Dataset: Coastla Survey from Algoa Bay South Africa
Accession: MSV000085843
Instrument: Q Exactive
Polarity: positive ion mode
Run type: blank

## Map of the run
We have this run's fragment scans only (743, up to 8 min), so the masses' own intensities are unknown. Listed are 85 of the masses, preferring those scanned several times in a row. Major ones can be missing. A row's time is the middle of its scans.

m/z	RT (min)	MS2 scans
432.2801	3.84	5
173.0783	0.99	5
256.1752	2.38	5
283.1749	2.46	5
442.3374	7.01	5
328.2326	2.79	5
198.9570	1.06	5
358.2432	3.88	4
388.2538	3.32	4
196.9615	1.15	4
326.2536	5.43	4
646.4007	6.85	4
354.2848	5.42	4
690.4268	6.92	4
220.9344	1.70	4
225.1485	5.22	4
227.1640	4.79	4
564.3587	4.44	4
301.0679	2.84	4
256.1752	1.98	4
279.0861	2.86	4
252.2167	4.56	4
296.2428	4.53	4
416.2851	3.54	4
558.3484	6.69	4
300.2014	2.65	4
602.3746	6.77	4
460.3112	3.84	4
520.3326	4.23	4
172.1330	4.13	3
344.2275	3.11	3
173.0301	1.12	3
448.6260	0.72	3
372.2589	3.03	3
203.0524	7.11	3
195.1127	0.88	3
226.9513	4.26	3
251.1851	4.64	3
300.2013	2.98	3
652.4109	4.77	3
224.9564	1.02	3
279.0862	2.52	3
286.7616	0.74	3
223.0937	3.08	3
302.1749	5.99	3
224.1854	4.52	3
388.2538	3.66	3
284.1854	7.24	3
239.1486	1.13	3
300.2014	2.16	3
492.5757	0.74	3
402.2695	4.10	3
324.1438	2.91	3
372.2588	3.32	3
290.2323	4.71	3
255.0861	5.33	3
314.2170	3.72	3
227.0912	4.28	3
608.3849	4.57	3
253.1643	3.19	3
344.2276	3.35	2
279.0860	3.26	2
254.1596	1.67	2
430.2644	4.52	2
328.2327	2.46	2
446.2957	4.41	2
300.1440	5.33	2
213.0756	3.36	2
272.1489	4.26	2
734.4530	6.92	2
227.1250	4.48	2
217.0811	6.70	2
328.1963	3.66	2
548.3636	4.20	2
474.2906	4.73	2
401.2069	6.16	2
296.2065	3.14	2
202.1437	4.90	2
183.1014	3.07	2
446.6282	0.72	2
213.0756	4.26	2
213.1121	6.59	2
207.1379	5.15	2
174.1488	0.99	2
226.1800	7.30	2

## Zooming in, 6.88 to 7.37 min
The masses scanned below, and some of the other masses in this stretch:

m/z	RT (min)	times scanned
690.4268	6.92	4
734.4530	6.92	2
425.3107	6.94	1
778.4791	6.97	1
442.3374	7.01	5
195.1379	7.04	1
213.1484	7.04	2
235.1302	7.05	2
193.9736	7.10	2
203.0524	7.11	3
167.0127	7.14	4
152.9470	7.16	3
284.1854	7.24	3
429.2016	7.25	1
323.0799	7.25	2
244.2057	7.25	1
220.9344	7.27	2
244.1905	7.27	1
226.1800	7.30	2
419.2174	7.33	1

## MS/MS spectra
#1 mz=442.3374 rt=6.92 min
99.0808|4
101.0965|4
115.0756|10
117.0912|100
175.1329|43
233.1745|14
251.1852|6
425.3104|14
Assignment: Fragment formulas: 233.1745 C12H25O4+, 175.1329 C9H19O3+, 117.0912 C6H13O2+. [M+NH4]+ of C21H44O8, probably PPG (7), CC(O)COC(C)COC(C)COC(C)COC(C)COC(C)COC(C)CO. Estimated probability 0.76.
Possible structures for C21H44O8 [M+NH4]+ (probability): PPG (7), CC(O)COC(C)COC(C)COC(C)COC(C)COC(C)COC(C)CO (0.76); CC(O)COCC(C)OCC(C)OCC(C)OCC(C)OCC(C)OCC(C)O (0.04); other (0.20)

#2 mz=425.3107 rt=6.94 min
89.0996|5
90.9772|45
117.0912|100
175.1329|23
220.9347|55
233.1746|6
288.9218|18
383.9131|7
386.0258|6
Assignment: Comes out with scan 1, and the two masses fit one molecule, C21H44O8, as [M+NH4]+ there and [M+H]+ here. Peaks explained: 233.1746 C12H25O4+, 175.1329 C9H19O3+, 117.0912 C6H13O2+. [M+H]+ of C21H44O8, probably PPG (7), CC(O)COC(C)COC(C)COC(C)COC(C)COC(C)COC(C)CO. Estimated probability 0.76.
Possible structures for C21H44O8 [M+H]+ (probability): PPG (7), CC(O)COC(C)COC(C)COC(C)COC(C)COC(C)COC(C)CO (0.76); CC(O)COCC(C)OCC(C)OCC(C)OCC(C)OCC(C)OCC(C)O (0.04); other (0.20)

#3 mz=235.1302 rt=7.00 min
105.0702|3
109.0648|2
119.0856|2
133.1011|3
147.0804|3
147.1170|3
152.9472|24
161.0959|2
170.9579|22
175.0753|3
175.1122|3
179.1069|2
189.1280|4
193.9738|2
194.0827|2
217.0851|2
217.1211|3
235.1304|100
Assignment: Mass differences fit H2O to 217.1211. Composition C12H20NaO3+; not identified further. This ion alone may not settle the call.

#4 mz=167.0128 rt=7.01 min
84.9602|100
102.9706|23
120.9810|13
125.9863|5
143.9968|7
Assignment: Likely inorganic or metal-containing ion. Estimated probability 0.80.

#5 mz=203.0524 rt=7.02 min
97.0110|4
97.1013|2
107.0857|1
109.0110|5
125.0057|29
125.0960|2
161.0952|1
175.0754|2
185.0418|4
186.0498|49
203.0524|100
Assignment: Mass differences fit C6H6 to 125.0057. Peaks explained: 185.0418 C12H9S+, 125.0057 C6H5OS+, 109.0110 C6H5S+. [M+H]+ of C12H10OS; best candidate, uncertain: Diphenylsulfoxide, [O-][S+](c1ccccc1)c1ccccc1. Estimated probability 0.65.
Possible structures for C12H10OS [M+H]+ (probability): Diphenylsulfoxide, [O-][S+](c1ccccc1)c1ccccc1 (0.65); other (0.35)

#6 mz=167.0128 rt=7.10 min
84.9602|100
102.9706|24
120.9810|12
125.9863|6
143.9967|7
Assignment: Likely inorganic or metal-containing ion. Estimated probability 0.80.

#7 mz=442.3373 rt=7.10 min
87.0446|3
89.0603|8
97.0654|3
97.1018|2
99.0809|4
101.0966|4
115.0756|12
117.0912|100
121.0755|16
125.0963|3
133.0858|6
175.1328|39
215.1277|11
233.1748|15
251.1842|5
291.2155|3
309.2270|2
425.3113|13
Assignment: Mass differences fit NH3 to 425.3113. Fragment formulas: 425.3113 C21H45O8+, 233.1748 C12H25O4+, 215.1277 C11H19O4+, 175.1328 C9H19O3+, 117.0912 C6H13O2+, 115.0756 C6H11O2+. [M+NH4]+ of C21H44O8, probably PPG (7), CC(O)COC(C)COC(C)COC(C)COC(C)COC(C)COC(C)CO. Estimated probability 0.74.
Possible structures for C21H44O8 [M+NH4]+ (probability): PPG (7), CC(O)COC(C)COC(C)COC(C)COC(C)COC(C)COC(C)CO (0.74); CC(O)COCC(C)OCC(C)OCC(C)OCC(C)OCC(C)OCC(C)O (0.04); other (0.22)

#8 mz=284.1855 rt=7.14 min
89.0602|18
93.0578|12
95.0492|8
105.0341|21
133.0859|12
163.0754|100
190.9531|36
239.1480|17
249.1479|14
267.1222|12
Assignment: Peaks explained: 105.0341 C7H5O+, 95.0492 C6H7O+. Best ion formula, uncertain: C15H26NO4+.

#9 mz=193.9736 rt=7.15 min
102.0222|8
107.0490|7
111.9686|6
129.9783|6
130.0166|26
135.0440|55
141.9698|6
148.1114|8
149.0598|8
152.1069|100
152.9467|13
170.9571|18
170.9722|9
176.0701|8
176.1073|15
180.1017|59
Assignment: No formula scored well. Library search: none.

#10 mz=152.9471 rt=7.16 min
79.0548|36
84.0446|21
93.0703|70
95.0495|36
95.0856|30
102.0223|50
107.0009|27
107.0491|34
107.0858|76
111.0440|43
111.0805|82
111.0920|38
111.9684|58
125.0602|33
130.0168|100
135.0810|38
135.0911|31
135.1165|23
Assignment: No formula scored well. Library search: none.

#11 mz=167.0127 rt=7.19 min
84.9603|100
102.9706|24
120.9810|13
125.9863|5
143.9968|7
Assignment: Likely inorganic or metal-containing ion. Estimated probability 0.80.

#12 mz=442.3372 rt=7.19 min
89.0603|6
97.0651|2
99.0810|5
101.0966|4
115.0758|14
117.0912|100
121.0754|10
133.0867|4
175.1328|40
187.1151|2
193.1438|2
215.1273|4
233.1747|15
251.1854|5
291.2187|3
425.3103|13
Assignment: Fragment formulas: 233.1747 C12H25O4+, 175.1328 C9H19O3+, 117.0912 C6H13O2+, 115.0758 C6H11O2+. [M+NH4]+ of C21H44O8, probably PPG (7), CC(O)COC(C)COC(C)COC(C)COC(C)COC(C)COC(C)CO. Estimated probability 0.75.
Possible structures for C21H44O8 [M+NH4]+ (probability): PPG (7), CC(O)COC(C)COC(C)COC(C)COC(C)COC(C)COC(C)CO (0.75); CC(O)COCC(C)OCC(C)OCC(C)OCC(C)OCC(C)OCC(C)O (0.04); other (0.21)

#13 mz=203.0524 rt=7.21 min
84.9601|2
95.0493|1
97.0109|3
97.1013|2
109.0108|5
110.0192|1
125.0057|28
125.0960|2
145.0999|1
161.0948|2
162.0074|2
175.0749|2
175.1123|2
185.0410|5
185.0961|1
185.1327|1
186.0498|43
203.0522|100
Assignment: Mass differences fit C6H6 to 125.0057. Fragments: 125.0057 C6H5OS+, 109.0108 C6H5S+, 97.0109 C5H5S+. [M+H]+ of C12H10OS; best candidate, uncertain: Diphenylsulfoxide, [O-][S+](c1ccccc1)c1ccccc1. Estimated probability 0.64. Class: Benzene and substituted derivatives.
Possible structures for C12H10OS [M+H]+ (probability): Diphenylsulfoxide, [O-][S+](c1ccccc1)c1ccccc1 (0.64); other (0.36)

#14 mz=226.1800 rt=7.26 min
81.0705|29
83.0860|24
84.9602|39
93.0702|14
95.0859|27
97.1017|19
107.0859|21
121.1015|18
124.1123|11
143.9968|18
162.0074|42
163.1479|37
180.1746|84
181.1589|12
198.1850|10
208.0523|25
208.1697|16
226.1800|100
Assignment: Mass differences fit H2O to 208.1697, CO to 198.1850, CH3NO to 181.1589, CH2O2 to 180.1746. Assigned product ions: 180.1746 C12H22N+, 163.1479 C12H19+. Best ion formula, uncertain: C13H24NO2+. Estimated probability 0.80.

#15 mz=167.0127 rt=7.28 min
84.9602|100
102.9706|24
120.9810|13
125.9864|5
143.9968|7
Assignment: Likely inorganic or metal-containing ion. Estimated probability 0.80.

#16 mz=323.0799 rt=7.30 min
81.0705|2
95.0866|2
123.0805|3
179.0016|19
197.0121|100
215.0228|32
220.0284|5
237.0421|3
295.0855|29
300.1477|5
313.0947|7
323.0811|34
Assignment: Likely metal adduct ion. Estimated probability 0.71.

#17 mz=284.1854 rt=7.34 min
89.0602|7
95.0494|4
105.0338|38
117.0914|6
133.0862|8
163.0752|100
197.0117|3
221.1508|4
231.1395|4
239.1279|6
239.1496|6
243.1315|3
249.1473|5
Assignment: Peaks explained: 239.1279 C13H19O4+, 117.0914 C6H13O2+, 105.0338 C7H5O+. Best ion formula, uncertain: C15H26NO4+.

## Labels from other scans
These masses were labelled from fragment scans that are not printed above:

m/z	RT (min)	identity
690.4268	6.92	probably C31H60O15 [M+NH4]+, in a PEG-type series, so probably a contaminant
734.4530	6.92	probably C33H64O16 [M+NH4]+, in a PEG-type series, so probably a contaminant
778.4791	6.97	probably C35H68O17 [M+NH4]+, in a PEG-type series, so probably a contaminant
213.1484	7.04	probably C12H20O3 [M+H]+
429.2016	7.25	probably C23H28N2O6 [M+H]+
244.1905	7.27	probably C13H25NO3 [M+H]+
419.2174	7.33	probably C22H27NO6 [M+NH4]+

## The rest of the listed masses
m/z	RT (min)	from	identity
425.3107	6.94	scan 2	likely PPG (7), C21H44O8 [M+H]+, usually a lab contaminant
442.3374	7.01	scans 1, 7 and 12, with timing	probably [M+NH4]+ of the molecule that gives 425.3107 (likely PPG (7)), usually a lab contaminant
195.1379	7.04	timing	probably [M+H-H2O]+ of the molecule that gives 213.1484 (C12H20O3)
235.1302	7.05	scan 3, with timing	probably [M+Na]+ of the molecule that gives 213.1484 (C12H20O3)
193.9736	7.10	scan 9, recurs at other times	unassigned (perhaps background, or a peak's tail)
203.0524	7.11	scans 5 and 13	tentatively Diphenylsulfoxide, C12H10OS [M+H]+, usually a lab contaminant
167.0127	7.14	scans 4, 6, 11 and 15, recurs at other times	probably an inorganic or metal-containing ion (perhaps background, or a peak's tail)
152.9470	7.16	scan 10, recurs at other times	unassigned (perhaps background, or a peak's tail)
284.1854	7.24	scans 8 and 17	tentatively C15H26NO4+
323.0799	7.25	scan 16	probably a metal adduct ion
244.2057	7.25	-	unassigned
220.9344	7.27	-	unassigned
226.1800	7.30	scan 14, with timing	probably [M+H-H2O]+ of the molecule that gives 244.1905 (C13H25NO3)

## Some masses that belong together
- At 6.94 min, 2 masses probably come from one molecule, likely PPG (7) (C21H44O8), usually a lab contaminant: 425.3107 [M+H]+ and 442.3374 [M+NH4]+.
- At 7.04 min, 3 masses probably come from one molecule, C12H20O3: 213.1484 [M+H]+, 235.1302 [M+Na]+ and 195.1379 [M+H-H2O]+.
- At 7.27 min, 2 masses probably come from one molecule, C13H25NO3: 244.1905 [M+H]+ and 226.1800 [M+H-H2O]+.